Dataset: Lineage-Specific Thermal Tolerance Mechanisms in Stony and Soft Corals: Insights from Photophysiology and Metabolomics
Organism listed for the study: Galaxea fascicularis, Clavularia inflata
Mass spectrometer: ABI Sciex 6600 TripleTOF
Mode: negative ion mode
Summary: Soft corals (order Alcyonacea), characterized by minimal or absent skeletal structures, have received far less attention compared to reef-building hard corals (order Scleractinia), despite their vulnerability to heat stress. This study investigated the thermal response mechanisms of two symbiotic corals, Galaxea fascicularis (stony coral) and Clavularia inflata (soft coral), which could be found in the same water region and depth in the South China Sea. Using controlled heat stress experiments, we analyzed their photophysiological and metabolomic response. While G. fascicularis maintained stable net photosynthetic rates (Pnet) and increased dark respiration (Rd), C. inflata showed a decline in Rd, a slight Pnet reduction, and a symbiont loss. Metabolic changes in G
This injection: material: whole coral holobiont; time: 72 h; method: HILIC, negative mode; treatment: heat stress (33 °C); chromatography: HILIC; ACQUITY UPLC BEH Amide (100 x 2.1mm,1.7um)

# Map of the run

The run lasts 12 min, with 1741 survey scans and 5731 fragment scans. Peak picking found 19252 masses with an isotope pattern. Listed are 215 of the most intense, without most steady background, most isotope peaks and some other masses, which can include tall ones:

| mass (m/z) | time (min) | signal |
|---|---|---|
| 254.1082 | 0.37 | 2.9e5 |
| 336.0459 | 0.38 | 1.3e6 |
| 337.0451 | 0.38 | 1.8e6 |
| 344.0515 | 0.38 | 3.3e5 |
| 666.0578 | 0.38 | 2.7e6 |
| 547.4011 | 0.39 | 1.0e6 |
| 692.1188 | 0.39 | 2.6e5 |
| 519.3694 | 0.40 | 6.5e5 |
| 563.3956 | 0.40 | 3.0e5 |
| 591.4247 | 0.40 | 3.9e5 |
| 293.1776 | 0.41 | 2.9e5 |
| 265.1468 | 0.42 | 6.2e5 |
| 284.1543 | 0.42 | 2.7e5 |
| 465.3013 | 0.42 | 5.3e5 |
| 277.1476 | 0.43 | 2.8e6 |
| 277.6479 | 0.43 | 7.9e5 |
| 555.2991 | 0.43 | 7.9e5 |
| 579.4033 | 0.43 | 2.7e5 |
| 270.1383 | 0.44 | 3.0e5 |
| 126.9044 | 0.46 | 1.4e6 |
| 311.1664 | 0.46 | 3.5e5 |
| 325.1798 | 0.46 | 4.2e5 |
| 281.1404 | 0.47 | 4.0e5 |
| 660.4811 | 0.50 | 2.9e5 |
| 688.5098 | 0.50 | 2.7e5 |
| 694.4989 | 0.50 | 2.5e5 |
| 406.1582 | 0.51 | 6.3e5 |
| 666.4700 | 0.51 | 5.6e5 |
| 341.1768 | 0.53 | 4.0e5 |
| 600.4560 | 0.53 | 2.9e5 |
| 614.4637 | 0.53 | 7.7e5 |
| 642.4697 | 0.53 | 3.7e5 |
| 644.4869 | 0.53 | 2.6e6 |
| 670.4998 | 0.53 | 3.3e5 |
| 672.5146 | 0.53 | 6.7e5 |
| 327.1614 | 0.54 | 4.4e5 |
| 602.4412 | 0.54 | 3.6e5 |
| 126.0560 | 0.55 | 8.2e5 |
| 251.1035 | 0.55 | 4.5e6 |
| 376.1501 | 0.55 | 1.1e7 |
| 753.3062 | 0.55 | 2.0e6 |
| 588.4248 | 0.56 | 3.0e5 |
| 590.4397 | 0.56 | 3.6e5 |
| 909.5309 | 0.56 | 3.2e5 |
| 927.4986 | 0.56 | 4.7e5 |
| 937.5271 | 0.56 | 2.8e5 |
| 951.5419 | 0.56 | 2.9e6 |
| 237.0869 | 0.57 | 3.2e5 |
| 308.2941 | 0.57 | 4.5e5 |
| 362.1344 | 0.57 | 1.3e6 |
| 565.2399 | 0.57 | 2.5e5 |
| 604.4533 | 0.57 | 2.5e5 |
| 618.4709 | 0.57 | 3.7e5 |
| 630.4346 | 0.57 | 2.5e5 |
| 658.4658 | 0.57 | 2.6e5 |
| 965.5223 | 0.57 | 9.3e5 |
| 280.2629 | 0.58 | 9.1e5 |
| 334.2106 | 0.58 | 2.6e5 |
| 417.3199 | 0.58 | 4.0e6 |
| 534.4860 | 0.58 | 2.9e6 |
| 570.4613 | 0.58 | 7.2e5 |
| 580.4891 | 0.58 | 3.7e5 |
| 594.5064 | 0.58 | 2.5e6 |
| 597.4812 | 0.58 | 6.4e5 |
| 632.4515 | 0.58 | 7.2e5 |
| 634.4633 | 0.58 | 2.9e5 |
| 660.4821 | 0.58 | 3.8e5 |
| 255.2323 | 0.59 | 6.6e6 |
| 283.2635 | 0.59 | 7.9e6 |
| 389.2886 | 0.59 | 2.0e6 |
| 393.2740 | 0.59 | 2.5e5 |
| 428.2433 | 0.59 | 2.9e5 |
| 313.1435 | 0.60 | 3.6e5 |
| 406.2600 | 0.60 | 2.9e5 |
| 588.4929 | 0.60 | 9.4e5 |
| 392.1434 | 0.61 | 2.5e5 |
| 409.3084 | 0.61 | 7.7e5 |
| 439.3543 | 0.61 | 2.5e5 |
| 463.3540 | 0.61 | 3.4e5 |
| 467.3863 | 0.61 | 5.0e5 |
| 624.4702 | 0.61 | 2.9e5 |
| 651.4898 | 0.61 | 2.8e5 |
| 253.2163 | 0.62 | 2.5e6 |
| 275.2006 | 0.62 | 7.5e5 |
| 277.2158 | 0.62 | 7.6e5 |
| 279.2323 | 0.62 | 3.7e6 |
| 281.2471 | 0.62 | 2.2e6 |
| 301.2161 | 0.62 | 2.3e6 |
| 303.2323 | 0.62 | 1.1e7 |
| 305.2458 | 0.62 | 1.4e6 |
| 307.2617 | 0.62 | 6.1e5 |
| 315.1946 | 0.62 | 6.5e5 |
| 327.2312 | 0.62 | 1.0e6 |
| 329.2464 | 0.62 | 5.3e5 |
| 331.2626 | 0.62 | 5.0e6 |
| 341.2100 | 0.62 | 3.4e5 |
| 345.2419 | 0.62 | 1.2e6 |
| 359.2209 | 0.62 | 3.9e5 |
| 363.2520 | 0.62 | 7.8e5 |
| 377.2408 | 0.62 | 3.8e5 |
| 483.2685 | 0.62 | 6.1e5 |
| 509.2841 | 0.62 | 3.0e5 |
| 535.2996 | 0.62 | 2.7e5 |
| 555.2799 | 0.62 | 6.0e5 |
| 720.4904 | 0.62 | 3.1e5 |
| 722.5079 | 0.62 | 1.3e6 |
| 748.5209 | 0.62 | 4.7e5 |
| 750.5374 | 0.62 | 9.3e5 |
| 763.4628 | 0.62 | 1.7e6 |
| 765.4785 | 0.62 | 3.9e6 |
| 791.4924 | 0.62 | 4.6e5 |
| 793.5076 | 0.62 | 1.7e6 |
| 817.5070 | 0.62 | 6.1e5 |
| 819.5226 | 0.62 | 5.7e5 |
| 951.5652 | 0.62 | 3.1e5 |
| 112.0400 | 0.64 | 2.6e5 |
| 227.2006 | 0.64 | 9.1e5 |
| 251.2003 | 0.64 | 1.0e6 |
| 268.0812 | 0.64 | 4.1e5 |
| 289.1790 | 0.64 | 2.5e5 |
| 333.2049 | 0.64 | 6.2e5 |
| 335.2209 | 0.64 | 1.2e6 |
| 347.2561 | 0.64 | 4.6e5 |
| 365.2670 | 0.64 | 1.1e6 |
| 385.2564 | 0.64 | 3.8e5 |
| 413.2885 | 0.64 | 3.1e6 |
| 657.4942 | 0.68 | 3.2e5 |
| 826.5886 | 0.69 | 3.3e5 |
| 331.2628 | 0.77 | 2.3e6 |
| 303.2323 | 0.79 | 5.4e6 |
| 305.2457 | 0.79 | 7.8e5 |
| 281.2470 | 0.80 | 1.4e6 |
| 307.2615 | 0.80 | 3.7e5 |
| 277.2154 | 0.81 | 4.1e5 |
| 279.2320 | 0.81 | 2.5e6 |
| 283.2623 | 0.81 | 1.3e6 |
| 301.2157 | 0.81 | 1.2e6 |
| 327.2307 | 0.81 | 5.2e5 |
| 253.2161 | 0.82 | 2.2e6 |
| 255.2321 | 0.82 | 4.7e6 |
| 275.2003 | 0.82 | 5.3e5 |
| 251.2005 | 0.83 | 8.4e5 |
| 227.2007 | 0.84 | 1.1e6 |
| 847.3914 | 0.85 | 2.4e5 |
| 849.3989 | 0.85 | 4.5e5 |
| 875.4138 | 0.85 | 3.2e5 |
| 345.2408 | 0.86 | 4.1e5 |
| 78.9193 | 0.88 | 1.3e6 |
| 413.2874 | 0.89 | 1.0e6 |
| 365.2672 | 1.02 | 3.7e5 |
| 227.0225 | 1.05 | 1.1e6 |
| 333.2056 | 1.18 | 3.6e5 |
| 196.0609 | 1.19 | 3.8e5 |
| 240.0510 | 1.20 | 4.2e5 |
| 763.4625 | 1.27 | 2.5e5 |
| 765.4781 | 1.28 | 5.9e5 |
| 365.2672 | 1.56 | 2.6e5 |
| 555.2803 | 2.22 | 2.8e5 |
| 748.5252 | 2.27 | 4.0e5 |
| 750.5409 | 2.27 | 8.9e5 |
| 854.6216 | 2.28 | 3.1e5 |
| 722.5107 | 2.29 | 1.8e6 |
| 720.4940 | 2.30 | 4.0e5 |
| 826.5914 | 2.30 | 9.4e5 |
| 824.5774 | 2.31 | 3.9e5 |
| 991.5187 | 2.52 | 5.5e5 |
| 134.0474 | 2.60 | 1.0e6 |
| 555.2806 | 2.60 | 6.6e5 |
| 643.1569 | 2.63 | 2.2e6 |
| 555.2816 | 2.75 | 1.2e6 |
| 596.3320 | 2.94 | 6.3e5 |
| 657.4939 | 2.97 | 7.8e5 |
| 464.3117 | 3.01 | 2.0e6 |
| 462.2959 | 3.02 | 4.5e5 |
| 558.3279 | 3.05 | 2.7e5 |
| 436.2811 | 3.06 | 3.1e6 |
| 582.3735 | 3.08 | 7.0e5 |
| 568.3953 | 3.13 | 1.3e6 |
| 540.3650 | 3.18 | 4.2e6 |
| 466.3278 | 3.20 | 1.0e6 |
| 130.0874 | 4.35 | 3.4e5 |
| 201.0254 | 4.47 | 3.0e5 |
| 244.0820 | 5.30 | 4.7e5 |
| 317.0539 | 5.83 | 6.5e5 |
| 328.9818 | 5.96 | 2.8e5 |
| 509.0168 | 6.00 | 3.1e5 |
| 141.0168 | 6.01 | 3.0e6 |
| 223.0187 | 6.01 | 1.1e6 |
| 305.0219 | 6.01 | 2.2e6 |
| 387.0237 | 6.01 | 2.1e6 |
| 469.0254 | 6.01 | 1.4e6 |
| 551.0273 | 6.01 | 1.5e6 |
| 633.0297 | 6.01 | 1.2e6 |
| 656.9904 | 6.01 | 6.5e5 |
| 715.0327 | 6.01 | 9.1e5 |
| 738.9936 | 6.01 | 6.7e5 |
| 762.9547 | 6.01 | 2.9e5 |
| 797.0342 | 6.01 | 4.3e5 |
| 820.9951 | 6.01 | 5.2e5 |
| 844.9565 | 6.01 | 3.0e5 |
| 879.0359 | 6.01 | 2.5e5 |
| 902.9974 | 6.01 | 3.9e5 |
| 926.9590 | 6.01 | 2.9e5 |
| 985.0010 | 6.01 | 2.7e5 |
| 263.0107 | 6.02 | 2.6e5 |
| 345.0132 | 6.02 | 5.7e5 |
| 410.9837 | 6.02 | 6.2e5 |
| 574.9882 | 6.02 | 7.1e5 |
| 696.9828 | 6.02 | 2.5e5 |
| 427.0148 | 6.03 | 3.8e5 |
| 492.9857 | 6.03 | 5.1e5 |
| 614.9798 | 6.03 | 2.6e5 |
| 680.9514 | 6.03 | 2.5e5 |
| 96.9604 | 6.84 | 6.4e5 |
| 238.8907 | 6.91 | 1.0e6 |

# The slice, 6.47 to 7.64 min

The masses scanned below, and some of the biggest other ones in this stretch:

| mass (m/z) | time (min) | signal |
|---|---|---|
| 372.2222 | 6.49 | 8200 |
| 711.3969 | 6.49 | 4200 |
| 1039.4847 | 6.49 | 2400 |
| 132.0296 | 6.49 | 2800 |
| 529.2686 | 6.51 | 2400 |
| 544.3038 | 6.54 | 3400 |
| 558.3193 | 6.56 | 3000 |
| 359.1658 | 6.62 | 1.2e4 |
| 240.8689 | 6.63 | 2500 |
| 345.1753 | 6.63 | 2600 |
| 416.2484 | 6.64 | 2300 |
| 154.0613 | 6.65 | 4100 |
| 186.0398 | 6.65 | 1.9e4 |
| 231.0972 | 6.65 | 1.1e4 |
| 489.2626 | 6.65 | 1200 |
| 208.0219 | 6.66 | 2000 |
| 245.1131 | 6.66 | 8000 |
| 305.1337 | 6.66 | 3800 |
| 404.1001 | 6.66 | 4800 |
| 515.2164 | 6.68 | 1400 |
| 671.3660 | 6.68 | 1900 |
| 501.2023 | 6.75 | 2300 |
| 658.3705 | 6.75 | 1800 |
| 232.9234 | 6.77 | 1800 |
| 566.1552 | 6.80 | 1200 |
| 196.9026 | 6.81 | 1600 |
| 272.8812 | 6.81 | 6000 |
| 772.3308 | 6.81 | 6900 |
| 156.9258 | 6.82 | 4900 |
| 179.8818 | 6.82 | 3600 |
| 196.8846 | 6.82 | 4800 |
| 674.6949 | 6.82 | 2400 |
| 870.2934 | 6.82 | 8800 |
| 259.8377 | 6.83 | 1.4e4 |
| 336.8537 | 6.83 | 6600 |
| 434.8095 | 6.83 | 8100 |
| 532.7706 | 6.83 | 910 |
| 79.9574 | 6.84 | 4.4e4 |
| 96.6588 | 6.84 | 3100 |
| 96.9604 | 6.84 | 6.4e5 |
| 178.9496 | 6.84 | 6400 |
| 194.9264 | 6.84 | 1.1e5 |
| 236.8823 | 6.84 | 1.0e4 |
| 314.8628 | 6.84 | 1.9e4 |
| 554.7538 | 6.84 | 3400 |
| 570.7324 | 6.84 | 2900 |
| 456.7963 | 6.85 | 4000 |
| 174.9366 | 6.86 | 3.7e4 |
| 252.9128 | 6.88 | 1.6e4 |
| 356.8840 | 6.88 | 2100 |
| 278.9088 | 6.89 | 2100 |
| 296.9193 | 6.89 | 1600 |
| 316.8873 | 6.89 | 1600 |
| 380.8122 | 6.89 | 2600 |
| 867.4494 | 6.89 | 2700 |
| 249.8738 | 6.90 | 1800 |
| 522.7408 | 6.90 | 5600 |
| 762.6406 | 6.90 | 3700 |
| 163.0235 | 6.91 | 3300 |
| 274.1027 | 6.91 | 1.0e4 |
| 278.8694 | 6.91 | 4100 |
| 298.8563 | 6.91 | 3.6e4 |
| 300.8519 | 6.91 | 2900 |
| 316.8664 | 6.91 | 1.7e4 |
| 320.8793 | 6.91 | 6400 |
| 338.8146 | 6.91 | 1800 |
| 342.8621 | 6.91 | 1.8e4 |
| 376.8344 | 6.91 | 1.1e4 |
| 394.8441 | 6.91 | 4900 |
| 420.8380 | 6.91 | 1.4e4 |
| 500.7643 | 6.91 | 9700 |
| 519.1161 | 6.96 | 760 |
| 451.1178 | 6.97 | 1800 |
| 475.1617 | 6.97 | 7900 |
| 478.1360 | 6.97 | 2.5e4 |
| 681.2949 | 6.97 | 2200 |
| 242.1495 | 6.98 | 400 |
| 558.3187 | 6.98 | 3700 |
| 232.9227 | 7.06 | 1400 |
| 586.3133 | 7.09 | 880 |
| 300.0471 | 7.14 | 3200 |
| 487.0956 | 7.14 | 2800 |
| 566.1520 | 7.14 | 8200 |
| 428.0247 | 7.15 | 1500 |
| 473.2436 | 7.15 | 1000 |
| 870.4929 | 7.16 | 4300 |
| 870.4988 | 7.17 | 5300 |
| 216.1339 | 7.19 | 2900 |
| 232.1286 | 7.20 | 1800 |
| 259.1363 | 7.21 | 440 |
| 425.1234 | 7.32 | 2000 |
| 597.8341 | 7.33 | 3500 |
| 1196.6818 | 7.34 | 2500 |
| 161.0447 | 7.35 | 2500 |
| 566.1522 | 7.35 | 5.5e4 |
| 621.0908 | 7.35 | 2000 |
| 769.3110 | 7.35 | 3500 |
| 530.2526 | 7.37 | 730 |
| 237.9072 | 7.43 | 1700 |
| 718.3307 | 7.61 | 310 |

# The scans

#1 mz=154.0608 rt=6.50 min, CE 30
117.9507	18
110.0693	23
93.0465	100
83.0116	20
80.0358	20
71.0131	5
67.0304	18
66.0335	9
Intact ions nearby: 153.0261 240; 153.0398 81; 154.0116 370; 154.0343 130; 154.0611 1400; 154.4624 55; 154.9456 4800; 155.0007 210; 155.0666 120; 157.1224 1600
C6H8N3O2-; most likely C6H9N3O2 as [M-H]-. No structure assigned. Confidence 0.80.
Possible structures for C6H9N3O2 [M-H]- (probability): histidine, NC(Cc1c[nH]cn1)C(=O)O (33%) | NC(Cc1cn2n1C2)C(=O)O (3%) | something else (64%)
Peaks: 93.0465: C5H5N2- (loss of CH3NO2) | 71.0131: C3H3O2- (loss of C3H5N3) | 67.0304: C3H3N2- (loss of C3H5NO2) | 66.0335: C4H4N- (loss of C2H4N2O2)

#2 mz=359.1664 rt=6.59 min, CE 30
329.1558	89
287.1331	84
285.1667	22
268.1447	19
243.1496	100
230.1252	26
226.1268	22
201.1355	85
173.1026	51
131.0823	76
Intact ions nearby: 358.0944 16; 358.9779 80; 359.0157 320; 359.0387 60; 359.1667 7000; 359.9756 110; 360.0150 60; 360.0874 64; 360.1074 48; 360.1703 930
C13H23N6O6-; most likely C13H24N6O6 as [M-H]-. No structure assigned. Confidence 0.97. Likely class: Polypeptides.
Peaks: 329.1558: C12H21N6O5- (loss of CH2O) | 287.1331: C11H19N4O5- (loss of C2H4N2O) | 285.1667: C11H21N6O3- (loss of C2H2O3) | 230.1252: C8H16N5O3- (loss of C5H7NO3) | 201.1355: C8H17N4O2- (loss of C5H6N2O4) | 173.1026: C6H13N4O2- (loss of C7H10N2O4) | 131.0823: C5H11N2O2-

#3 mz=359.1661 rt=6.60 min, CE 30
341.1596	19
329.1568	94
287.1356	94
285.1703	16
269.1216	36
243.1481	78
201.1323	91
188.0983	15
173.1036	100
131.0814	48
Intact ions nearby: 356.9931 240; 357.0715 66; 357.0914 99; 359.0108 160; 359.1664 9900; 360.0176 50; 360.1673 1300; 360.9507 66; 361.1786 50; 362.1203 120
C13H23N6O6-; most likely C13H24N6O6 as [M-H]-. No structure assigned. Confidence 0.97.
Peaks: 341.1596: C13H21N6O5- (loss of H2O) | 329.1568: C12H21N6O5- (loss of CH2O) | 287.1356: C11H19N4O5- (loss of C2H4N2O) | 285.1703: C11H21N6O3- (loss of C2H2O3) | 269.1216: C6H17N6O6- (loss of C7H6) | 173.1036: C6H13N4O2- (loss of C7H10N2O4) | 131.0814: C5H11N2O2-

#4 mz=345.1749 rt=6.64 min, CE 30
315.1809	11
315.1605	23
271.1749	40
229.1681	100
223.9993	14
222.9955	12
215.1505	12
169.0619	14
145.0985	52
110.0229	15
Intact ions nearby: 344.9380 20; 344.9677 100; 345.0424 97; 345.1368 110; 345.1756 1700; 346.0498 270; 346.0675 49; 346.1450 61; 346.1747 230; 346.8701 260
C14H25N4O6-; most likely C14H26N4O6 as [M-H]-. No structure assigned. Confidence 0.94.
Possible structures for C14H26N4O6 [M-H]- (probability): CC(=O)NC(C)C(=O)NC(CO)C(=O)NC(CCCCN)C(=O)O (in silico) (14%) | something else (86%)
Peaks: 271.1749: C12H23N4O3- (loss of C2H2O3) | 215.1505: C9H19N4O2- (loss of C5H6O4) | 169.0619: C7H9N2O3- (loss of C7H16N2O3) | 145.0985: C6H13N2O2-

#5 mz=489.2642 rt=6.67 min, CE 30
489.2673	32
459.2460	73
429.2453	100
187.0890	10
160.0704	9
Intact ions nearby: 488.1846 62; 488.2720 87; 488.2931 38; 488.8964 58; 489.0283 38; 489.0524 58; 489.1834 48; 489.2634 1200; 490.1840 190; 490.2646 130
Best ion formula, uncertain: C20H37N6O8-. This scan alone may not settle the call. Confidence 0.78.
Peaks: 489.2673: precursor | 429.2453: C18H33N6O6- (loss of C2H4O2) | 187.0890: C11H11N2O-

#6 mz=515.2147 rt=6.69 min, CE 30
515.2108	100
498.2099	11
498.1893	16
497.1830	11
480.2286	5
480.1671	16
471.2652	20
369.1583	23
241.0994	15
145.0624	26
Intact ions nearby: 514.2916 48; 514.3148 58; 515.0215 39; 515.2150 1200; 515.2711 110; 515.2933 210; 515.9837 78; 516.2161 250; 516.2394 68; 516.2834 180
Losses from the precursor: NH3 to 498.1893, C6H10O4 to 369.1583. Formula: undetermined. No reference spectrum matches.

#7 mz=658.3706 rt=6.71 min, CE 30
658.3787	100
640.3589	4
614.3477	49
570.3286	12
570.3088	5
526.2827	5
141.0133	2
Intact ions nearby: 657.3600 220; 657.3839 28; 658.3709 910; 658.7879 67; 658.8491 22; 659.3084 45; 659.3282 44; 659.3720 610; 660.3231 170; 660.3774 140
C39H47F3N5O- fits the precursor's mass; [M-H]- of C39H48F3N5O. Structure not assigned.
Peaks: 658.3787: precursor | 640.3589: C39H45F3N5- (loss of H2O) | 614.3477: C37H43F3N5- (loss of C2H4O)

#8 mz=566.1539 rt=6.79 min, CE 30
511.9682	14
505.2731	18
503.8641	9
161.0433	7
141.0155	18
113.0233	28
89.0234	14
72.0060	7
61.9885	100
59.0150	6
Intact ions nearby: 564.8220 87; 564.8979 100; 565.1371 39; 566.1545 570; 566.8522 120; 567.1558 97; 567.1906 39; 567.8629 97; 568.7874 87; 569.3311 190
Low-mass fragments fit 89.0234 C3H5O3-, 59.0150 C2H3O2-. Formula: undetermined. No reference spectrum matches.

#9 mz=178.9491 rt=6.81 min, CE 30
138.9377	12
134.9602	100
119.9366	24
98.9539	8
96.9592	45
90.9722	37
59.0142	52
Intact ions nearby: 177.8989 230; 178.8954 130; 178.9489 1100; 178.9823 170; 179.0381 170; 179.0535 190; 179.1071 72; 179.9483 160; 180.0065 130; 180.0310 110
Reads as inorganic or metal-containing ion. Confidence 0.80.

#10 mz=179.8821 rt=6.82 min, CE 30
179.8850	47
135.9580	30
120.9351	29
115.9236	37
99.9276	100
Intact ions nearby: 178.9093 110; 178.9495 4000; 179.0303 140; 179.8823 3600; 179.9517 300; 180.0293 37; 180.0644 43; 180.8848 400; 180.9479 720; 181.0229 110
Reads as inorganic or metal-containing ion. Confidence 0.80.

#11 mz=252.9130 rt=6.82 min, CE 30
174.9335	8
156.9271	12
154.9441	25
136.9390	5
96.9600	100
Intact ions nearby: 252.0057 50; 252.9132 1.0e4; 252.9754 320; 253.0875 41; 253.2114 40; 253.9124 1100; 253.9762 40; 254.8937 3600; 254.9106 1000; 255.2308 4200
Reads as inorganic or metal-containing ion. Confidence 0.80.

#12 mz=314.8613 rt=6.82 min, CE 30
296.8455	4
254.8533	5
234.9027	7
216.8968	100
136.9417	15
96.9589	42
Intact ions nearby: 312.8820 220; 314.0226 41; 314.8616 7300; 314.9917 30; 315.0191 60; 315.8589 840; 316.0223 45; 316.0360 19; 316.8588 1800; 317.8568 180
Reads as inorganic or metal-containing ion. Confidence 0.80.

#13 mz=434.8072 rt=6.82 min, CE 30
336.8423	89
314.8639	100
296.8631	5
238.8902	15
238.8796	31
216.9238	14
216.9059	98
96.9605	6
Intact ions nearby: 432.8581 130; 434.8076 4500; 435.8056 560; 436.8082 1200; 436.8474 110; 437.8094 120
Reads as inorganic or metal-containing ion. Confidence 0.80.

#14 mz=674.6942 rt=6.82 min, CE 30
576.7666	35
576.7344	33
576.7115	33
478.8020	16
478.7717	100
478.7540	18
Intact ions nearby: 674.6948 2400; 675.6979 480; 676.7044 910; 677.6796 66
Reads as inorganic or metal-containing ion. Confidence 0.80.

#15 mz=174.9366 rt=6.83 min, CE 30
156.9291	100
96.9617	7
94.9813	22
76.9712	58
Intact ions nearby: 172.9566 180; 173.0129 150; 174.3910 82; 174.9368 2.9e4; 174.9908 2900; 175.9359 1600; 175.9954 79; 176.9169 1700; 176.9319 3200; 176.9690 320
Reads as inorganic or metal-containing ion. Confidence 0.80.

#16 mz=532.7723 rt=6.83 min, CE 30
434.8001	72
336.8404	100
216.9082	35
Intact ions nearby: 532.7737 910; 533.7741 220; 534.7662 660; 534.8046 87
Reads as inorganic or metal-containing ion. Confidence 0.80.

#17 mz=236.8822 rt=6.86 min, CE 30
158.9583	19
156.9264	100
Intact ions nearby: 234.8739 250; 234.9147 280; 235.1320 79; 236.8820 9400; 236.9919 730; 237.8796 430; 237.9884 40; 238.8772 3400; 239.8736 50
Best ion formula, uncertain: CHO8S3-. Another ion of the same compound would help confirm this. Confidence 0.69.
Peaks: 156.9264: CHO5S2- (loss of SO3)

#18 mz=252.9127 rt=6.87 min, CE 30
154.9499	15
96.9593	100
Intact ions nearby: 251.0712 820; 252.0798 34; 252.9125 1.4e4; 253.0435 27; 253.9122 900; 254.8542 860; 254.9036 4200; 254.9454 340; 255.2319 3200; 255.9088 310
Reads as inorganic or metal-containing ion. Confidence 0.80.

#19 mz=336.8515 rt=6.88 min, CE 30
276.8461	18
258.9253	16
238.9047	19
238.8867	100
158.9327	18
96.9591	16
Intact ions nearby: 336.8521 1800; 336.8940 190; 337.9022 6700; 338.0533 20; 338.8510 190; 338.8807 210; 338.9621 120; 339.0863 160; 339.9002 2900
Reads as inorganic or metal-containing ion. This scan alone may not settle the call. Confidence 0.78.

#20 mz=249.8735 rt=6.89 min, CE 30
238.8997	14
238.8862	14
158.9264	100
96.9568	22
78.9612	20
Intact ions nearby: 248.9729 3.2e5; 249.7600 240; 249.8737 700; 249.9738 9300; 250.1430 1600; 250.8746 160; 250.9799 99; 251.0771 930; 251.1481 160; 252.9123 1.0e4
Reads as inorganic or metal-containing ion. Confidence 0.80. The spectrum may be mixed.

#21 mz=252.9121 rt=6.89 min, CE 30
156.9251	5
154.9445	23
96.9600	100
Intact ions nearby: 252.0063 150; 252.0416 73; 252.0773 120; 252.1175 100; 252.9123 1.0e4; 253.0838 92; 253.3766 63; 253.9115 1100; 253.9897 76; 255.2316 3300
Reads as inorganic or metal-containing ion. Confidence 0.80.

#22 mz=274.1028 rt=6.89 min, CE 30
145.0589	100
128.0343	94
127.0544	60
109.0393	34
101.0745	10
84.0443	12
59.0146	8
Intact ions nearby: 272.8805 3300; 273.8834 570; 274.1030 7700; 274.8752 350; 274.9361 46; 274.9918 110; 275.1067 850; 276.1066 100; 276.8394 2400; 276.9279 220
Composition C10H16N3O6-; not identified further.

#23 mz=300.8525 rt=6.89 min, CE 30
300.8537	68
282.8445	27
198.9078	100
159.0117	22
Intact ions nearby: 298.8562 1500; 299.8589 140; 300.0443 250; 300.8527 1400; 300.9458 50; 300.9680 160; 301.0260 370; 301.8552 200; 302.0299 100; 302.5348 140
Reads as inorganic or metal-containing ion. This scan alone may not settle the call. Confidence 0.78.

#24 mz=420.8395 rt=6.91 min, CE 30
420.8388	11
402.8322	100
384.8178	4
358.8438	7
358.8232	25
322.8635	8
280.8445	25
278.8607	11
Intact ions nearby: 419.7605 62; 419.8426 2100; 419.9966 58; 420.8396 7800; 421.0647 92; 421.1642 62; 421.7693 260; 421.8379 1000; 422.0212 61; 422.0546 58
Reads as inorganic or metal-containing ion. Confidence 0.80.

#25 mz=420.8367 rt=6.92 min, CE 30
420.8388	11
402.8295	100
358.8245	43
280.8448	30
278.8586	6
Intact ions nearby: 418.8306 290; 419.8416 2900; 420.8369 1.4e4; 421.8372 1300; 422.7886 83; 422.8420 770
Reads as inorganic or metal-containing ion. Confidence 0.80.

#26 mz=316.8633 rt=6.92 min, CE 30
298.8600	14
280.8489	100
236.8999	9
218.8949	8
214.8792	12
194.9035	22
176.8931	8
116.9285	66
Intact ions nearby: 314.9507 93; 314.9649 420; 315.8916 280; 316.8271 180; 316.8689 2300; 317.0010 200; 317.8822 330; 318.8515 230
Reads as inorganic or metal-containing ion. This scan alone may not settle the call. Confidence 0.77.

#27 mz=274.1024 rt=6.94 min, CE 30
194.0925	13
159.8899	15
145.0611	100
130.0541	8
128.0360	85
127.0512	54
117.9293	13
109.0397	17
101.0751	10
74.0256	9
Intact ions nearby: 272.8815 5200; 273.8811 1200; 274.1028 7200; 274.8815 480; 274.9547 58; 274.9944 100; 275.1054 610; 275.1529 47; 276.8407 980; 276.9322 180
Composition C10H16N3O6-; not identified further. Confidence 1.00.
Peaks: 194.0925: C9H12N3O2- (loss of CH4O4) | 145.0611: C5H9N2O3- (loss of C5H7NO3) | 128.0360: C5H6NO3- (loss of C5H10N2O3) | 127.0512: C5H7N2O2- (loss of C5H9NO4) | 109.0397: C5H5N2O- (loss of C5H11NO5) | 74.0256: C2H4NO2-

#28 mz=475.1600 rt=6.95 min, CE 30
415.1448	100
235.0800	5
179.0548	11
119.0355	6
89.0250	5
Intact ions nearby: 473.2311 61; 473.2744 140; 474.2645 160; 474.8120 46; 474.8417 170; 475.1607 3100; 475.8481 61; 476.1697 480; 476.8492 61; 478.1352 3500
C17H31O15-; most likely C15H28O13 as [M+CH3COO]-. No structure assigned. Confidence 0.96.
Possible structures for C15H28O13 [M+CH3COO]- (probability): OCC1OC(OCC(O)COC2OC(CO)C(O)C(O)C2O)C(O)C(O)C1O (8%) | OCC(O)C(O)C1OC(CO)C(OC2OC(CO)C(O)C(O)C2O)C(O)C1O (3%) | something else (89%)
Peaks: 415.1448: C15H27O13- (loss of C2H4O2) | 235.0800: C9H15O7- | 179.0548: C6H11O6- | 119.0355: C4H7O4- | 89.0250: C3H5O3-

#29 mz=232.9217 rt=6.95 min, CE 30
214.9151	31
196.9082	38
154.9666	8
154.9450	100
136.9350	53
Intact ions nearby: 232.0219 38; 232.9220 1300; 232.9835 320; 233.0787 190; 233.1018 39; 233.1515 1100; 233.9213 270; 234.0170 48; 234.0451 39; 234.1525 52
Reads as inorganic or metal-containing ion. Confidence 0.80. The spectrum may be mixed.

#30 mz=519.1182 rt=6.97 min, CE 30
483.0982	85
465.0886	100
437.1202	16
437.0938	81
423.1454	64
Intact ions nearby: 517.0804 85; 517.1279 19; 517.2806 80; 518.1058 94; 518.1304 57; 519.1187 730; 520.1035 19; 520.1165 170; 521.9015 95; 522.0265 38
Losses from the precursor: 2 H2O to 483.0982, 3 H2O to 465.0886. Candidate ion formulas, none certain: C21H29O11P2-, score 0.57. Top candidate: [M-H]- of C21H30O11P2. Assuming C21H29O11P2-: fragment formulas: 483.0982 C21H25O9P2-, 465.0886 C21H23O8P2-, 437.0938 C20H23O7P2-. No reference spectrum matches.

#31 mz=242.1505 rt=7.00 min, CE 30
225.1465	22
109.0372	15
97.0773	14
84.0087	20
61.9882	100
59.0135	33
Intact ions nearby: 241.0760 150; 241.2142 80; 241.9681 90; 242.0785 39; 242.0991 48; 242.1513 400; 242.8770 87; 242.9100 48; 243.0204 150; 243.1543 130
Low-mass fragments fit 97.0773 C5H9N2-, 84.0087 C3H2NO2-, 59.0135 C2H3O2-. Formula: undetermined. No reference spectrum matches.

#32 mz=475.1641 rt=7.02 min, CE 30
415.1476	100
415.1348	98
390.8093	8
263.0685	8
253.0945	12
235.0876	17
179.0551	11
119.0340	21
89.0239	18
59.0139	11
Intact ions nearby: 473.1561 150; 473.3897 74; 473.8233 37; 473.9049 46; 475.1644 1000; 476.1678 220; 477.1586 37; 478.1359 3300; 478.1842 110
Best ion formula, uncertain: C17H31O15-. Another ion of the same compound would help confirm this. Confidence 0.83.
Peaks: 415.1476: C15H27O13- (loss of C2H4O2) | 253.0945: C9H17O8- | 179.0551: C6H11O6- | 119.0340: C4H7O4- | 89.0239: C3H5O3- | 59.0139: C2H3O2-

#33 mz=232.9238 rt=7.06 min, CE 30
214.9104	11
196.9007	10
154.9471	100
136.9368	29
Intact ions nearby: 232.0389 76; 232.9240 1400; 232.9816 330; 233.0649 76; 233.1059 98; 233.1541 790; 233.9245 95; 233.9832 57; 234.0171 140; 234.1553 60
Reads as inorganic or metal-containing ion. Confidence 0.80.

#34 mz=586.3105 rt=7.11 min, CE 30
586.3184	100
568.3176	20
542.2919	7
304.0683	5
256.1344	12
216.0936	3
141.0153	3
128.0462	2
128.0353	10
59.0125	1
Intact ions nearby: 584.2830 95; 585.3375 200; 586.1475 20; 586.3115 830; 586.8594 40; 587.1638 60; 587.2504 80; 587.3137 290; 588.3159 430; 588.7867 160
Low-mass fragments fit 128.0353 C5H6NO3-, 59.0125 C2H3O2-. Formula: undetermined. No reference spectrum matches.

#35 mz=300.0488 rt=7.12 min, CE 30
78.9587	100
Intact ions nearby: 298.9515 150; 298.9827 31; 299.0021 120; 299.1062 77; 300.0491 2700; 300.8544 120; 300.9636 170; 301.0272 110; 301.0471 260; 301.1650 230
[M-H]- of C8H16NO9P; probably N-Acetyl-glucosamine 1-phosphate, CC(=O)NC1C(OP(=O)(O)O)OC(CO)C(O)C1O or a near isomer. Confidence 0.79.
Possible structures for C8H16NO9P [M-H]- (probability): N-Acetyl-glucosamine 1-phosphate, CC(=O)NC1C(OP(=O)(O)O)OC(CO)C(O)C1O (21%) | CC(=O)C1(OP(=O)(O)O)OC(CO)C(O)C(O)C1N (4%) | CC(=O)NC1C(O)C(CO)OC(OP(=O)(O)O)C1O (3%) | something else (72%)
Peaks: 78.9587: O3P-

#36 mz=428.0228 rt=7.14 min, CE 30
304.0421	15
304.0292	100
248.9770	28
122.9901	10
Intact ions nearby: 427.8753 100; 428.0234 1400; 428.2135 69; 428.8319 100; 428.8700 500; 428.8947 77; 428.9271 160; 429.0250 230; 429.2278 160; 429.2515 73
Best ion formula, uncertain: C11H16N3O11P2-. May be an in-source fragment.

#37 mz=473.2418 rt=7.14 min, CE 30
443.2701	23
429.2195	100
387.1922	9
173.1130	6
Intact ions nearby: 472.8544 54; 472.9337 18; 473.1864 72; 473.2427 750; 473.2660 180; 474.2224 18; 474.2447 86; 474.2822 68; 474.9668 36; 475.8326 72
Candidate ion formulas, none certain: C27H35F2N2OS-, score 0.38. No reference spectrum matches.

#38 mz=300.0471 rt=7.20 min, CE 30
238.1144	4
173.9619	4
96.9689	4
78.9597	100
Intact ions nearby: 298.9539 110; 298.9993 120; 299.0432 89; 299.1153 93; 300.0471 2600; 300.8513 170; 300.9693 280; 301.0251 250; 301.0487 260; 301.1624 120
[M-H]- of C8H16NO9P; probably N-Acetyl-glucosamine 1-phosphate, CC(=O)NC1C(OP(=O)(O)O)OC(CO)C(O)C1O or a near isomer. This scan alone may not settle the call. Confidence 0.73.
Possible structures for C8H16NO9P [M-H]- (probability): N-Acetyl-glucosamine 1-phosphate, CC(=O)NC1C(OP(=O)(O)O)OC(CO)C(O)C1O (15%) | CC(=O)C1(OP(=O)(O)O)OC(CO)C(O)C(O)C1N (3%) | something else (82%)
Peaks: 96.9689: H2O4P- | 78.9597: O3P-

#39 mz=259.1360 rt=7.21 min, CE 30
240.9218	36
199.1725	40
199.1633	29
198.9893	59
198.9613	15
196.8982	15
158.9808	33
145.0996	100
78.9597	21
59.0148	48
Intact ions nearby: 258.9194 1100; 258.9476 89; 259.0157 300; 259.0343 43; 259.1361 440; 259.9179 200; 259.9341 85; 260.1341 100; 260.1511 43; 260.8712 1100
Low-mass fragments fit 59.0148 C2H3O2-. Formula: undetermined. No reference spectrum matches. The spectrum may be mixed.

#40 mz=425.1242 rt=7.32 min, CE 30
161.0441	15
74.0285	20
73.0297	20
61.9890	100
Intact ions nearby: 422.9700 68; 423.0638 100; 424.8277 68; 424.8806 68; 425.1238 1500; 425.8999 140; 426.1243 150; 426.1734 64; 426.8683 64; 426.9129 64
Best ion formula, uncertain: C15H22N4NaO9-. Another ion of the same compound would help confirm this. Confidence 0.69.
Peaks: 73.0297: C3H5O2-

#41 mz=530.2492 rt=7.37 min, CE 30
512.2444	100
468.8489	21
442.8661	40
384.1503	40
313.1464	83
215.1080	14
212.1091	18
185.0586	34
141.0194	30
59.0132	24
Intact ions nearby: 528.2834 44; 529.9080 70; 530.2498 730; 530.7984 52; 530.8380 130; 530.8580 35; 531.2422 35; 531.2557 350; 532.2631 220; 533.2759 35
Low-mass fragments fit 59.0132 C2H3O2-. Candidate ion formulas, none certain: C25H41NO9P-, score 0.48. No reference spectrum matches.

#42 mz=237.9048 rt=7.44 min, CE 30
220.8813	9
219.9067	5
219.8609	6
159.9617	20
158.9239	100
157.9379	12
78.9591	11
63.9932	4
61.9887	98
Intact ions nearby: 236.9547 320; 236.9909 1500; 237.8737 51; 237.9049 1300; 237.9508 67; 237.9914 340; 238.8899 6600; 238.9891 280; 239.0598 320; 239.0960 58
Reads as inorganic or metal-containing ion. Confidence 0.80.

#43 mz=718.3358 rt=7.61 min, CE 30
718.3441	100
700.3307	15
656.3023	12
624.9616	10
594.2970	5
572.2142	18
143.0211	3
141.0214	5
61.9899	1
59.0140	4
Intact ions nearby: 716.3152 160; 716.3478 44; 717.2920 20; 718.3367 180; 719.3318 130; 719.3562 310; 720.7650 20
Losses from the precursor: H2O to 700.3307. Low-mass fragments fit 59.0140 C2H3O2-. Candidate ion formulas, none certain: C44H48NO8-, score 0.18. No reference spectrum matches.

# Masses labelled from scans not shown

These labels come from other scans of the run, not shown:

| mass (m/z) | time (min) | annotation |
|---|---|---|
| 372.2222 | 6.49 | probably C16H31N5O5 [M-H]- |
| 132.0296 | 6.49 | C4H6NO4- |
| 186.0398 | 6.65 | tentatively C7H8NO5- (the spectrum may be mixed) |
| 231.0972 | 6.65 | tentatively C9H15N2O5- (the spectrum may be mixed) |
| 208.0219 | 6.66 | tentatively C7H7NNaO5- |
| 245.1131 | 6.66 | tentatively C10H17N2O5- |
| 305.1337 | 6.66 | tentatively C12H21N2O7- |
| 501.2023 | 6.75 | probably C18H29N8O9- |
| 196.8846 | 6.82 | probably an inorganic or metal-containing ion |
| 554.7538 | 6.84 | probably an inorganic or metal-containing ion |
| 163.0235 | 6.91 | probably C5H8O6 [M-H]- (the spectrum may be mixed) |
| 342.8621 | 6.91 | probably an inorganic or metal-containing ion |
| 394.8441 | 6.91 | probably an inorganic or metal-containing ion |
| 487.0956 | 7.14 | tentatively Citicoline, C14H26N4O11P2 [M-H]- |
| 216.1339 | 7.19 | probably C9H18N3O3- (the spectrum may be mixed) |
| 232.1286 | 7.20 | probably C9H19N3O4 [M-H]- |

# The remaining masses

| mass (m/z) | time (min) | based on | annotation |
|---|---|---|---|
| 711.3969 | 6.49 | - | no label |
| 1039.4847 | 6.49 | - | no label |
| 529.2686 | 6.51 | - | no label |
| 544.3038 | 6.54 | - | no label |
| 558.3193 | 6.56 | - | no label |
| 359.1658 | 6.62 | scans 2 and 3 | probably C13H24N6O6 [M-H]- |
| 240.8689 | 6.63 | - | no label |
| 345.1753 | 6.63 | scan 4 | probably C14H26N4O6 [M-H]- |
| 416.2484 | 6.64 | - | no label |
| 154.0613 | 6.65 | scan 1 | probably C6H9N3O2 [M-H]- |
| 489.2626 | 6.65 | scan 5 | tentatively C20H37N6O8- |
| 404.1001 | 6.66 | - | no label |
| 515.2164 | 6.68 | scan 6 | no label |
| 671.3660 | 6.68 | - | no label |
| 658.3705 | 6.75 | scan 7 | probably C39H48F3N5O [M-H]- |
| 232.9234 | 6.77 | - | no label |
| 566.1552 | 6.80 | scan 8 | no label |
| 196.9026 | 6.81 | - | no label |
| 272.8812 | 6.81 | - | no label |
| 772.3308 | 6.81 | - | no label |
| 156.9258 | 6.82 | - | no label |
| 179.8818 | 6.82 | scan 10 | probably an inorganic or metal-containing ion |
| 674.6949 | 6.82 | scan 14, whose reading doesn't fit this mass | no label |
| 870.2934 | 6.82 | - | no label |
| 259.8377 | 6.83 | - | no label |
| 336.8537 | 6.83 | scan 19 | probably an inorganic or metal-containing ion |
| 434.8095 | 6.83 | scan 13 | probably an inorganic or metal-containing ion |
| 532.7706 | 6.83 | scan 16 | probably an inorganic or metal-containing ion |
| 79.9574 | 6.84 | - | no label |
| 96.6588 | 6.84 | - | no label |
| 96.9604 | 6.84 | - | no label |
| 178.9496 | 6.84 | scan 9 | probably an inorganic or metal-containing ion |
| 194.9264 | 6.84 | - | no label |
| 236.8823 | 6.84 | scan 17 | tentatively CHO8S3- |
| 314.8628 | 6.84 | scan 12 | probably an inorganic or metal-containing ion |
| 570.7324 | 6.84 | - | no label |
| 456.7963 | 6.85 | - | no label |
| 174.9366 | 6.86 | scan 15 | probably an inorganic or metal-containing ion |
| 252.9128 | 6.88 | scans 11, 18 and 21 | probably an inorganic or metal-containing ion |
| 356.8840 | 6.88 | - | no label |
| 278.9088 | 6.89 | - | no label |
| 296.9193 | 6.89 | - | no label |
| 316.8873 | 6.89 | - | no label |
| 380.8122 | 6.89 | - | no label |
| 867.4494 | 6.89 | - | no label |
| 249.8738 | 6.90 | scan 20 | probably an inorganic or metal-containing ion |
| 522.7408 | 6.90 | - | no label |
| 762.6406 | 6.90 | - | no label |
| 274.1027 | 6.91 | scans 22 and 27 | probably C10H16N3O6- |
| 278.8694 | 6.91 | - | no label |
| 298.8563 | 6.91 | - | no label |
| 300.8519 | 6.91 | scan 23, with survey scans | probably an isotope peak of 298.8563 |
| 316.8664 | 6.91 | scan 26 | probably an inorganic or metal-containing ion |
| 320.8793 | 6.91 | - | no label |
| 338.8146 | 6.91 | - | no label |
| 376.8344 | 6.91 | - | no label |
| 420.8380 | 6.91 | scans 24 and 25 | probably an inorganic or metal-containing ion |
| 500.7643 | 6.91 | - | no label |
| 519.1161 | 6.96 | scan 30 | no label |
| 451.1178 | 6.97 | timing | probably [M+Cl]- of the molecule that gives 475.1617 (C15H28O13) |
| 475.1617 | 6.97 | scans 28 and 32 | probably C15H28O13 [M+CH3COO]- |
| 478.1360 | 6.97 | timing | probably [M+NO3]- of the molecule that gives 475.1617 (C15H28O13) |
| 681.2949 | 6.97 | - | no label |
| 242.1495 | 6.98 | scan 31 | no label |
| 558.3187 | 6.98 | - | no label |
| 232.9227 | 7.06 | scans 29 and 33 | probably an inorganic or metal-containing ion |
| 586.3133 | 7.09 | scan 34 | no label |
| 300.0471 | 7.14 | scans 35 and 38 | likely N-Acetyl-glucosamine 1-phosphate or an isomer, C8H16NO9P [M-H]- |
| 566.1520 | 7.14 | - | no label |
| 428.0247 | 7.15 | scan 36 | tentatively C11H16N3O11P2- |
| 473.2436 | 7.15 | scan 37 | no label |
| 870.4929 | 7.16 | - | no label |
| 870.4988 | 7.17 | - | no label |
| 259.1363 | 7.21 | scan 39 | no label |
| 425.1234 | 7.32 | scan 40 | tentatively C15H22N4NaO9- |
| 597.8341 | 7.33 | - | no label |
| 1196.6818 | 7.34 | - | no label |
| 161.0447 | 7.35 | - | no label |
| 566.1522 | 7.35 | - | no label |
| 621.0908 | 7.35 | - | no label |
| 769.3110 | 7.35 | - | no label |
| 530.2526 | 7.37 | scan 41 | no label |
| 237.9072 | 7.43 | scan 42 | probably an inorganic or metal-containing ion |
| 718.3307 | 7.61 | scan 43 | no label |

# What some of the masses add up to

- At 6.97 min, 3 masses probably come from one molecule, C15H28O13: 475.1617 [M+CH3COO]-, 451.1178 [M+Cl]- and 478.1360 [M+NO3]-.